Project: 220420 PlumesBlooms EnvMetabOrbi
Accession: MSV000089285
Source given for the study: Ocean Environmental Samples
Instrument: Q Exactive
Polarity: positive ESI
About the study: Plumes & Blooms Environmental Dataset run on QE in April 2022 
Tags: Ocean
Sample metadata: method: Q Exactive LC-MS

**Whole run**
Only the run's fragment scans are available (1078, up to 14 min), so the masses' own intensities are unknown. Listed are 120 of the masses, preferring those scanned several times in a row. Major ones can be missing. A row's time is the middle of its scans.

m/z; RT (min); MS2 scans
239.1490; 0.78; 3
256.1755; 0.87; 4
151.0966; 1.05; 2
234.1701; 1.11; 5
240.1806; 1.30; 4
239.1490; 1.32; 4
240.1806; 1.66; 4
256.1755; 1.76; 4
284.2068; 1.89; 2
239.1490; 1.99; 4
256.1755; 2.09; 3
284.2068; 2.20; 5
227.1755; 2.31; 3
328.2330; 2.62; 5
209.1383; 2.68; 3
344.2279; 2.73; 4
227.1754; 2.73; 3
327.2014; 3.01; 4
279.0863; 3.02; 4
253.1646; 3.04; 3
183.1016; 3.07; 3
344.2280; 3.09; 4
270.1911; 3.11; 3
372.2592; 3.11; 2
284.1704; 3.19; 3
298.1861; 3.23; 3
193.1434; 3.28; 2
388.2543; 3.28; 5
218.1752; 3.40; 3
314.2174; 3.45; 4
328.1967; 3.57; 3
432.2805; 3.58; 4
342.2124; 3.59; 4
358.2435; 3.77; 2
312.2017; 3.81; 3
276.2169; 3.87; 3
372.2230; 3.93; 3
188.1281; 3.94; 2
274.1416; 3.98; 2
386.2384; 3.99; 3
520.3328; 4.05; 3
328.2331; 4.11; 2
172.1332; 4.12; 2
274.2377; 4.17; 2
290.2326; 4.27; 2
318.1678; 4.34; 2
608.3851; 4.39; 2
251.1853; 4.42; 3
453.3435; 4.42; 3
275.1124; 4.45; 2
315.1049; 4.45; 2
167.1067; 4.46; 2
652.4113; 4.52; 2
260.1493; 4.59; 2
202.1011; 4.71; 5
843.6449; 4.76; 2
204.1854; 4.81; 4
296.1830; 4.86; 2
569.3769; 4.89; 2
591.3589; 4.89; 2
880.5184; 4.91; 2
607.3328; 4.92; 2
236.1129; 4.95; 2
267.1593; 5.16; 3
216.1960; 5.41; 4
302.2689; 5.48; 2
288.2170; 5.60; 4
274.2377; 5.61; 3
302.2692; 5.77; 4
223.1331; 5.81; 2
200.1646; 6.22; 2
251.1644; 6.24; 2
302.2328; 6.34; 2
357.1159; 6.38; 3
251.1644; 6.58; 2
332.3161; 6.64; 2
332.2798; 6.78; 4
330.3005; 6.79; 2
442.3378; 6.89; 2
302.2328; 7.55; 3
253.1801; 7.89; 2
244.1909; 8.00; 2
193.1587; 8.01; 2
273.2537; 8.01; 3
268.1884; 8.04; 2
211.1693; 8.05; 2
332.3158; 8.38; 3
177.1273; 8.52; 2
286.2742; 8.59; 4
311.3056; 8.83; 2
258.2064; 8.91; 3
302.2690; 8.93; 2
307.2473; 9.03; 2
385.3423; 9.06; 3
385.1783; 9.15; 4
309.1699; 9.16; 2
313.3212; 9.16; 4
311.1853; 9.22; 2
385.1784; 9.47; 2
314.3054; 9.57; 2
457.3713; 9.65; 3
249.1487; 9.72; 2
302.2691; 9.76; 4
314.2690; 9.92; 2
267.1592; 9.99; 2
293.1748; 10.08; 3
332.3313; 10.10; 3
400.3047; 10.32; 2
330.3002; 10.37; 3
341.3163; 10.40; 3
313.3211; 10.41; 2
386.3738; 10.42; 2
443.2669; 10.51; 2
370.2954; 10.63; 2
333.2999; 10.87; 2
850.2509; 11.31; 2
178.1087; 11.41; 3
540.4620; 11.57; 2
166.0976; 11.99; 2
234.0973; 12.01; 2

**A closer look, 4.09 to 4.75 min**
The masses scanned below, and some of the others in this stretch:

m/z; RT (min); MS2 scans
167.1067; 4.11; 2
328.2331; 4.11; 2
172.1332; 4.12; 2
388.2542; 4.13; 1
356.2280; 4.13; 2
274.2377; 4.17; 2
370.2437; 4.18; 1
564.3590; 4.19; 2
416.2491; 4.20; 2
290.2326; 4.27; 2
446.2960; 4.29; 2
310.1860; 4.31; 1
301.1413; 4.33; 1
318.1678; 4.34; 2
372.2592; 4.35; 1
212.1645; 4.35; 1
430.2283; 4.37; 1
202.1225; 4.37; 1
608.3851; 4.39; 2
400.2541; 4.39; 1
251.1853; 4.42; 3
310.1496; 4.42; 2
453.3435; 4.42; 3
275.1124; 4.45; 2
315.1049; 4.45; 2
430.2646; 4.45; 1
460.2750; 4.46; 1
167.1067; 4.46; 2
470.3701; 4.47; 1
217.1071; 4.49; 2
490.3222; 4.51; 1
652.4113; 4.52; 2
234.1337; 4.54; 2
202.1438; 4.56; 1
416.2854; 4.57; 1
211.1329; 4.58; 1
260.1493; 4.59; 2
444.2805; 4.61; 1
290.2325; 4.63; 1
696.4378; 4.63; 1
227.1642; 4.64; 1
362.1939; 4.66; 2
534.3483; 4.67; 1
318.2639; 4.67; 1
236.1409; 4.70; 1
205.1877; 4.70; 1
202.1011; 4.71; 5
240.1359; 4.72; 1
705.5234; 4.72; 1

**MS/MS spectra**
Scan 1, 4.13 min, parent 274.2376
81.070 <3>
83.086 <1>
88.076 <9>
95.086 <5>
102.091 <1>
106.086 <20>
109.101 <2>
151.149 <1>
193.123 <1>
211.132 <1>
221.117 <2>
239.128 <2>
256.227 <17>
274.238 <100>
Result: Composition C15H32NO3+; not identified further. (p = 1.00)

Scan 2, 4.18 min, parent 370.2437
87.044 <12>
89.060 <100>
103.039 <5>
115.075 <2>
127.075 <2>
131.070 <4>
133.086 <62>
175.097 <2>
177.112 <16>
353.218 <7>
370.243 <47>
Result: Likely formula C16H32O8 ([M+NH4]+, ion C16H36NO8+). (p = 0.89).
Chance of each structure:
- 1,4,7,10,13,16,19,22-octaoxacyclotetracosane, C1COCCOCCOCCOCCOCCOCCOCCO1 as [M+NH4]+: 0.35
- NCCOCCOCCOCCOCCOCCOCCOCCO as [M+H]+: 0.04
- something else: 0.61

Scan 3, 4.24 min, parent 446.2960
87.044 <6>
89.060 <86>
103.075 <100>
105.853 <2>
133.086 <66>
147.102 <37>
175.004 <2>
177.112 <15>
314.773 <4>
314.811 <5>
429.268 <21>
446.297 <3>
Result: Likely formula C19H40O10 ([M+NH4]+, ion C19H44NO10+). (p = 0.98). Likely class: Organooxygen compounds.
Chance of each structure for C19H40O10 [M+NH4]+:
- nonaethylene glycol monomethyl ether, COCCOCCOCCOCCOCCOCCOCCOCCOCCO: 0.50
- something else: 0.50

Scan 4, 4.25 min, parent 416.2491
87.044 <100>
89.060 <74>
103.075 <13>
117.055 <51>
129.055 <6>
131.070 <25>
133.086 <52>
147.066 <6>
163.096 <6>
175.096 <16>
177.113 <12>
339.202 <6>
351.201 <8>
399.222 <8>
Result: Likely formula C17H34O10 ([M+NH4]+, ion C17H38NO10+). (p = 0.92).
Chance of each structure for C17H34O10 [M+NH4]+:
- COC(=O)COCCOCCOCCOCCOCCOCCOCCO: 0.21
- O=COCCOCCOCCOCCOCCOCCOCCOCCO (in silico): 0.10
- O=C(O)CCOCCOCCOCCOCCOCCOCCOCCO: 0.05
- something else: 0.64

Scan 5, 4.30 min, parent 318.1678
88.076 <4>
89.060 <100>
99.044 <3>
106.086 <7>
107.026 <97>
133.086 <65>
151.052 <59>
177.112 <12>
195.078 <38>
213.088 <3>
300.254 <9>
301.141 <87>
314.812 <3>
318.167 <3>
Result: Precursor loses NH3 to 301.141. Tentatively OCCOCCOCCOCCOCCOCCCl (C12H25ClO6, [M+NH4]+). (p = 0.54).
Chance of each structure for C12H25ClO6 [M+NH4]+:
- OCCOCCOCCOCCOCCOCCCl: 0.54
- something else: 0.46

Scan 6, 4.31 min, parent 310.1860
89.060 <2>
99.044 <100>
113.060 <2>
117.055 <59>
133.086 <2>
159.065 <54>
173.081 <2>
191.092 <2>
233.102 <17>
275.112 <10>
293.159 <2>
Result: Best ion formula, uncertain: C13H28NO7+. (p = 0.81)

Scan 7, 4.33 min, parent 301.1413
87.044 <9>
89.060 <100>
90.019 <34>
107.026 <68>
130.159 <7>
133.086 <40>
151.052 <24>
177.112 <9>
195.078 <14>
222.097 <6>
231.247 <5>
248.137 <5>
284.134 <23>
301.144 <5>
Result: Elutes with scan 5, and together they fit one molecule, C12H25ClO6, as [M+NH4]+ there and [M+H]+ here. That would make the ion C12H26ClO6+.
Chance of each structure for C12H25ClO6 [M+H]+:
- OCCOCCOCCOCCOCCOCCCl: 0.48
- something else: 0.52

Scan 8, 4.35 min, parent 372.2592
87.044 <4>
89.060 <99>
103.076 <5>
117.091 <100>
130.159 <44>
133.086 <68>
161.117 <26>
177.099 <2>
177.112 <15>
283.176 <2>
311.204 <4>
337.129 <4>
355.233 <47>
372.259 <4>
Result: Composition C16H38NO8+; not identified further. (p = 1.00)

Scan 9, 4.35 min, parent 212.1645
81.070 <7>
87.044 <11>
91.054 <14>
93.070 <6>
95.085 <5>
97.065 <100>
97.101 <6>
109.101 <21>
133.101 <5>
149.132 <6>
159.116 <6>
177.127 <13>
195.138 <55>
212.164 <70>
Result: Composition C12H22NO2+; not identified further. (p = 0.99)

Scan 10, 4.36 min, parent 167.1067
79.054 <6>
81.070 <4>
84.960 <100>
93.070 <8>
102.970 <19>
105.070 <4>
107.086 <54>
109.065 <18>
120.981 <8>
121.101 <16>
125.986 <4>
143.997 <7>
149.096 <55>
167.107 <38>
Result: Precursor loses H2O to 149.096, CH2O2 to 121.101, C2H4O2 to 107.086. Composition C10H15O2+; not identified further. (p = 1.00)

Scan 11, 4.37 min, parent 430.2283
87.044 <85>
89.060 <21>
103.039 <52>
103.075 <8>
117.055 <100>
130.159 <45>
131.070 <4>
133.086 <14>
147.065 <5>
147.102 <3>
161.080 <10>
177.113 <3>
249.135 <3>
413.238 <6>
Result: Composition C17H36NO11+; not identified further. (p = 0.96)

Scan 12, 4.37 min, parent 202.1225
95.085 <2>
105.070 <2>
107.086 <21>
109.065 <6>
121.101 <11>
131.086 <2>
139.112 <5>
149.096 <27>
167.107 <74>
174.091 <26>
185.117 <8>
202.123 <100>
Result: Precursor loses C2H4 to 174.091. Composition C13H16NO+; not identified further. (p = 0.96).
Chance of each structure:
- 6-ethoxy-2,4-dimethylquinoline, CCOc1ccc2nc(C)cc(C)c2c1 as [M+H]+: 0.34
- 6-ethoxy-1,2-dimethylquinolin-1-ium, CCOc1ccc2c(ccc(C)[n+]2C)c1 as [M]+: 0.04
- something else: 0.62

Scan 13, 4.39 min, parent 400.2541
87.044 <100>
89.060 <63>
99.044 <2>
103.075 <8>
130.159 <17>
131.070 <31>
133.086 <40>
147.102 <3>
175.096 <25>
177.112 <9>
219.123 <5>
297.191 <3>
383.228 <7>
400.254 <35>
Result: Likely formula C17H34O9 ([M+NH4]+, ion C17H38NO9+). (p = 0.98)

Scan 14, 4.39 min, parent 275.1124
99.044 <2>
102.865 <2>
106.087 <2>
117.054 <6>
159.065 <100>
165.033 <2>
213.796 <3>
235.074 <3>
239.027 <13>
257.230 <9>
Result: Low-mass fragments fit 159.065 C7H11O4+, 117.054 C5H9O3+. Formula candidates: C12H19O7+ 0.64. Top candidate: [M+H]+ of C12H18O7.

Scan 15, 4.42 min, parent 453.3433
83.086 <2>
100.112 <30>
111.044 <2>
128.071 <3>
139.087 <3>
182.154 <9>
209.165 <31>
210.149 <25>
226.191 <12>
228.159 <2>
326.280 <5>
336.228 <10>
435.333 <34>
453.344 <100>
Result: Composition C24H45N4O4+; not identified further. (p = 1.00)

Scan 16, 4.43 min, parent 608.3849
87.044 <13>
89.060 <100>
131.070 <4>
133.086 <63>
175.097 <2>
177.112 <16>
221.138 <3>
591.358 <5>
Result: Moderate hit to HO-PEG13-OH, OCCOCCOCCOCCOCCOCCOCCOCCOCCOCCOCCOCCOCCO; C26H54O14 as [M+NH4]+. The formula is firmer than the structure.

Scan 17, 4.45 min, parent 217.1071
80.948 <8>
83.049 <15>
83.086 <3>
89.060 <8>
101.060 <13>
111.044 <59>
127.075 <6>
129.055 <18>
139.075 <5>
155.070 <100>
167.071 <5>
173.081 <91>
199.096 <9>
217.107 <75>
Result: Composition C10H17O5+; not identified further. (p = 0.99)

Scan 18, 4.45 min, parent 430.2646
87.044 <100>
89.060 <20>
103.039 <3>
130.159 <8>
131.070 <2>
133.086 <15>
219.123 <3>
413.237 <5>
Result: Composition C18H40NO10+; not identified further. (p = 1.00)

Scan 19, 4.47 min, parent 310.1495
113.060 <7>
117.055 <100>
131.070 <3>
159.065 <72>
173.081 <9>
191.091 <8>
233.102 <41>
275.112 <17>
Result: Likely formula C12H20O8 ([M+NH4]+, ion C12H24NO8+). (p = 0.99). Likely class: Glycerolipids.
Chance of each structure for C12H20O8 [M+NH4]+:
- [3-(2,3-diacetyloxypropoxy)-2-hydroxypropyl] acetate, CC(=O)OCC(O)COCC(COC(C)=O)OC(C)=O: 0.23
- CC(=O)OCC(COCC(CO)OC(C)=O)OC(C)=O: 0.21
- something else: 0.56

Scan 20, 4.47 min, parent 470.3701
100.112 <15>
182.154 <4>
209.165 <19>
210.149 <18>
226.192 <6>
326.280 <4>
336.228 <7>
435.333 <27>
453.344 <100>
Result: Precursor loses NH3 to 453.344, H2O + NH3 to 435.333. Tentatively O=C1CCCCC(=O)NCCCCCCNC(=O)CCCCC(=O)NCCCCCCN1 (C24H44N4O4, [M+NH4]+). (p = 0.68). Likely class: Lactams.
Chance of each structure for C24H44N4O4 [M+NH4]+:
- O=C1CCCCC(=O)NCCCCCCNC(=O)CCCCC(=O)NCCCCCCN1: 0.68
- something else: 0.32

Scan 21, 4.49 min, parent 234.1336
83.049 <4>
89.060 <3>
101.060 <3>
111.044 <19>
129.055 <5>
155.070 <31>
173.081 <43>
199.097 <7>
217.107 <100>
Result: Composition C10H20NO5+; not identified further. (p = 1.00)

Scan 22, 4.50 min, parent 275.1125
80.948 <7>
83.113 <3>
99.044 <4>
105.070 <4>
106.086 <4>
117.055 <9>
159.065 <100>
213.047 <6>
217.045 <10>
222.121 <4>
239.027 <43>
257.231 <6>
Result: Comes out with scan 19, and the two masses fit one molecule, C12H20O8, as [M+NH4]+ there and [M+H-H2O]+ here. That would make the ion C12H19O7+.

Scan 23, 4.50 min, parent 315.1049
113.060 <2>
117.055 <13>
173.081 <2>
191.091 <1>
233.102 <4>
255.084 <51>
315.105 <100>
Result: Elutes with scan 19, and the two masses fit one molecule, C12H20O8, as [M+NH4]+ there and [M+Na]+ here. The ion is then C12H20NaO8+.
Chance of each structure for C12H20O8 [M+Na]+:
- [3-(2,3-diacetyloxypropoxy)-2-hydroxypropyl] acetate, CC(=O)OCC(O)COCC(COC(C)=O)OC(C)=O: 0.33
- CC(=O)OCC(COCC(CO)OC(C)=O)OC(C)=O: 0.16
- [2-(2,3-diacetyloxypropoxy)-3-hydroxypropyl] acetate, CC(=O)OCC(CO)OCC(COC(C)=O)OC(C)=O: 0.09
- [3-acetyloxy-2-(2-acetyloxy-1-methoxyethoxy)propyl] acetate, COC(COC(C)=O)OC(COC(C)=O)COC(C)=O: 0.03
- something else: 0.39

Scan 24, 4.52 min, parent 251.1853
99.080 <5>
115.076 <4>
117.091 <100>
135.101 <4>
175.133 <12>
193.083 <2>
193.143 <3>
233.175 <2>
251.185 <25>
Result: Likely formula C12H26O5 ([M+H]+, ion C12H27O5+). (p = 1.00).
Chance of each structure for C12H26O5 [M+H]+:
- CC(O)COCC(C)OC(C)COCC(C)O: 0.29
- Tetrapropylene glycol, CC(O)COC(C)COC(C)COC(C)CO: 0.18
- CC(O)COC(C)COCC(C)OCC(C)O: 0.17
- 1-[2-[2-(2-hydroxypropoxy)propoxy]propoxy]propan-2-ol, CC(O)COCC(C)OCC(C)OCC(C)O: 0.09
- 3-[3-[3-(3-hydroxypropoxy)propoxy]propoxy]propan-1-ol, OCCCOCCCOCCCOCCCO: 0.09
- something else: 0.18

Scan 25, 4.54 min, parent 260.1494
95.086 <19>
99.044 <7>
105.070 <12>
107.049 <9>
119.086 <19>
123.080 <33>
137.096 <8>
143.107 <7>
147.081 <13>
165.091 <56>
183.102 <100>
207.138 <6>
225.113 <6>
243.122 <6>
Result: Composition C12H22NO5+; not identified further. (p = 1.00)

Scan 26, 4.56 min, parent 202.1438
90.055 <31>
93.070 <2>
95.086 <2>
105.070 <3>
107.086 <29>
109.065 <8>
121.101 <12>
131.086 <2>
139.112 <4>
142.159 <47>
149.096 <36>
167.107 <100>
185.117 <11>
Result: Composition C10H20NO3+; not identified further. (p = 1.00) Likely class: Lactones.

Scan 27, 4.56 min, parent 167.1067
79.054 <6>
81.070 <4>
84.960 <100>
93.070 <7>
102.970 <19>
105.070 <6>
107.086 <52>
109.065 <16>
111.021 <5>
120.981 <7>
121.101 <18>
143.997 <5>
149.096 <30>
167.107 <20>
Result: Precursor loses H2O to 149.096, CH2O2 to 121.101, C2H4O2 to 107.086. Composition C10H15O2+; not identified further. Possibly formed in the source.

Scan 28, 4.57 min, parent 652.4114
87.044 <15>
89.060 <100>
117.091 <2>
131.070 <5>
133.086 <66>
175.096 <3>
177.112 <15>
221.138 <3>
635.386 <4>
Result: Level 3: C28H58O15 | [M+NH4]+ | HO-PEG14-OH or isomer | OCCOCCOCCOCCOCCOCCOCCOCCOCCOCCOCCOCCOCCOCCO

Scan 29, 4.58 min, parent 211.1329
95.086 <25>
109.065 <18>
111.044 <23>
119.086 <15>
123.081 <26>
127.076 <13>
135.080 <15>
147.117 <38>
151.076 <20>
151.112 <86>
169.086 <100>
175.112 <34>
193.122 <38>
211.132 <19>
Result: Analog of Methyl jasmonate (CCC=CCC1C(=O)CCC1CC(=O)OC); mass difference -14.0157, -CH2. So [M+H]+ of C12H18O3. The scaffold is a hypothesis.

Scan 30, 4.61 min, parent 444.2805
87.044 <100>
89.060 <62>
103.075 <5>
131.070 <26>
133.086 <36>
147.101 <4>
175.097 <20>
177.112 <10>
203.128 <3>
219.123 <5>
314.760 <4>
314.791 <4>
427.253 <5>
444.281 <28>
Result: Likely formula C19H38O10 ([M+NH4]+, ion C19H42NO10+). (p = 0.91).
Chance of each structure for C19H38O10 [M+NH4]+:
- COCCOCCOCCOCCOCCOCCOCCOCCC(=O)OC: 0.14
- OCCOCCOCCOCCOCCOCCOCCOCCOCC1CO1: 0.05
- something else: 0.81

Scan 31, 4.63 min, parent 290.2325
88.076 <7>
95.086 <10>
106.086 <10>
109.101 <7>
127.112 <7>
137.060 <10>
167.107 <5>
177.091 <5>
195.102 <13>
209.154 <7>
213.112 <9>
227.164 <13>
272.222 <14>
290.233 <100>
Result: Precursor loses H2O to 272.222. Best ion formula, uncertain: C15H32NO4+. (p = 0.82)

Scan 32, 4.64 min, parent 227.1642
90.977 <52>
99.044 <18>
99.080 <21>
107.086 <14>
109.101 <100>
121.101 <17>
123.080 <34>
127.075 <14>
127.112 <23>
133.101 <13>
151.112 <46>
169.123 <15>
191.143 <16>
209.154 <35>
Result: Precursor loses H2O to 209.154, 2 H2O to 191.143. Likely formula C13H22O3 ([M+H]+, ion C13H23O3+). (p = 0.89).
Chance of each structure for C13H22O3 [M+H]+:
- 6,6-dimethyl-2,5,10-undecanetrione, CC(=O)CCCC(C)(C)C(=O)CCC(C)=O: 0.19
- something else: 0.81

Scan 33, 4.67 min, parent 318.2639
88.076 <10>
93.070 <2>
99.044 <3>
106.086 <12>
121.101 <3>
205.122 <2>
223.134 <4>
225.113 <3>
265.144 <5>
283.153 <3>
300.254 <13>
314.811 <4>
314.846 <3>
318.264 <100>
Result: Composition C17H36NO4+; not identified further. (p = 0.96)

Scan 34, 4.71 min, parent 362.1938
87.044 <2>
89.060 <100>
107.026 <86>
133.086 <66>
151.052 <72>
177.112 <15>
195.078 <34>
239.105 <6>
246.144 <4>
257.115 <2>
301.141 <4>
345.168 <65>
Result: Precursor loses NH3 to 345.168. Tentatively OCCOCCOCCOCCOCCOCCOCCCl (C14H29ClO7, [M+NH4]+). (p = 0.63).
Chance of each structure for C14H29ClO7 [M+NH4]+:
- OCCOCCOCCOCCOCCOCCOCCCl: 0.63
- something else: 0.37

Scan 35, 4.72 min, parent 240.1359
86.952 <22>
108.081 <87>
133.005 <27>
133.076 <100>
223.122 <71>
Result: Composition C11H23KNO2+; not identified further. Another ion of the same compound would help confirm this.

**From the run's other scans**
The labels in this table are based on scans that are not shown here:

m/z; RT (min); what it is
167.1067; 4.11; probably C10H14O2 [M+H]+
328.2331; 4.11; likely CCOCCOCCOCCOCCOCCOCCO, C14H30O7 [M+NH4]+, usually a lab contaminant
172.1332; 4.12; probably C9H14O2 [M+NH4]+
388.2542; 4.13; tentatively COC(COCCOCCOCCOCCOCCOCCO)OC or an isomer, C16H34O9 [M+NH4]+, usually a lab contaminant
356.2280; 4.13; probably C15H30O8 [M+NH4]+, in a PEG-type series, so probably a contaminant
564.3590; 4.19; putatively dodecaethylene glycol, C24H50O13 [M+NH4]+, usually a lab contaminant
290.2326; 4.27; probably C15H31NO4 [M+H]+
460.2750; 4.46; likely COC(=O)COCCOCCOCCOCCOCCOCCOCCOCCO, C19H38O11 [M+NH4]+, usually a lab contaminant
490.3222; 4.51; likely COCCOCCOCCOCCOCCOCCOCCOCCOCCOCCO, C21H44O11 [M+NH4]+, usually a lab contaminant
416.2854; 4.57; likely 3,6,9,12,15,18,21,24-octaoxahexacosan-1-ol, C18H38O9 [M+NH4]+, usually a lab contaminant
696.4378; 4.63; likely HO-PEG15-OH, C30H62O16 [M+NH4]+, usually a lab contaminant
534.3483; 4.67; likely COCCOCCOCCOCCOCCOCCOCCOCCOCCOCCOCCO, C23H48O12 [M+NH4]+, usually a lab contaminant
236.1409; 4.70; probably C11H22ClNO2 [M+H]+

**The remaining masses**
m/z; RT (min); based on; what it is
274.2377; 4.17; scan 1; C15H32NO3+
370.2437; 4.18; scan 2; probably C16H32O8 [M+NH4]+
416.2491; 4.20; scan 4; probably C17H34O10 [M+NH4]+, in a PEG-type series, so probably a contaminant
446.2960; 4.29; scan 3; probably C19H40O10 [M+NH4]+, in a PEG-type series, so probably a contaminant
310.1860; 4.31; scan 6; tentatively C13H28NO7+
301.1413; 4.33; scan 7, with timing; probably [M+H]+ of the molecule that gives 318.1678 (tentatively OCCOCCOCCOCCOCCOCCCl), usually a lab contaminant
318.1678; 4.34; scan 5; tentatively OCCOCCOCCOCCOCCOCCCl, C12H25ClO6 [M+NH4]+, usually a lab contaminant
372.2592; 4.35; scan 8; C16H38NO8+
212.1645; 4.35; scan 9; C12H22NO2+
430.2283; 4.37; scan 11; C17H36NO11+
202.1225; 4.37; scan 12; C13H16NO+
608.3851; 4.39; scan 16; tentatively HO-PEG13-OH or an isomer, C26H54O14 [M+NH4]+, usually a lab contaminant
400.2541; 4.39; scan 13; probably C17H34O9 [M+NH4]+, in a PEG-type series, so probably a contaminant
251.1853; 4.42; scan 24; probably C12H26O5 [M+H]+
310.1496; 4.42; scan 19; probably C12H20O8 [M+NH4]+
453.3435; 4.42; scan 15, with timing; probably [M+H]+ of the molecule that gives 470.3701 (tentatively O=C1CCCCC(=O)NCCCCCCNC(=O)CCCCC(=O)NCCCCCCN1), usually a lab contaminant
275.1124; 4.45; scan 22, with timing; probably [M+H-H2O]+ of the molecule that gives 310.1496 (C12H20O8)
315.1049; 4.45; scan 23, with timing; probably [M+Na]+ of the molecule that gives 310.1496 (C12H20O8)
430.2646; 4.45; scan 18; C18H40NO10+
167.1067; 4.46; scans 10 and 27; C10H15O2+
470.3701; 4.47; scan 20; tentatively O=C1CCCCC(=O)NCCCCCCNC(=O)CCCCC(=O)NCCCCCCN1, C24H44N4O4 [M+NH4]+, usually a lab contaminant
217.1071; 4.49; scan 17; C10H17O5+
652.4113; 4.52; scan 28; tentatively HO-PEG14-OH or an isomer, C28H58O15 [M+NH4]+, usually a lab contaminant
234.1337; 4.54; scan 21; C10H20NO5+
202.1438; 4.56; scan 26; C10H20NO3+
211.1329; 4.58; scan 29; probably C12H18O3 [M+H]+
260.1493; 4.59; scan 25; C12H22NO5+
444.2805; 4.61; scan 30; probably C19H38O10 [M+NH4]+, in a PEG-type series, so probably a contaminant
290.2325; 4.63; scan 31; tentatively C15H32NO4+
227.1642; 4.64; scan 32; probably C13H22O3 [M+H]+
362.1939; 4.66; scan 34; tentatively OCCOCCOCCOCCOCCOCCOCCCl, C14H29ClO7 [M+NH4]+, usually a lab contaminant
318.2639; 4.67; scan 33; C17H36NO4+
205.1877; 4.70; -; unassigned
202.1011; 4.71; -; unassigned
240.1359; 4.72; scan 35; probably C11H23KNO2+
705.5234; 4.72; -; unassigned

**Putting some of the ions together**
- At 4.34 min, 2 masses probably come from one molecule, tentatively OCCOCCOCCOCCOCCOCCCl (C12H25ClO6), usually a lab contaminant: 318.1678 [M+NH4]+ and 301.1413 [M+H]+.
- At 4.42 min, 3 masses probably come from one molecule, C12H20O8: 310.1496 [M+NH4]+, 315.1049 [M+Na]+ and 275.1124 [M+H-H2O]+.
- At 4.47 min, 2 masses probably come from one molecule, tentatively O=C1CCCCC(=O)NCCCCCCNC(=O)CCCCC(=O)NCCCCCCN1 (C24H44N4O4), usually a lab contaminant: 470.3701 [M+NH4]+ and 453.3435 [M+H]+.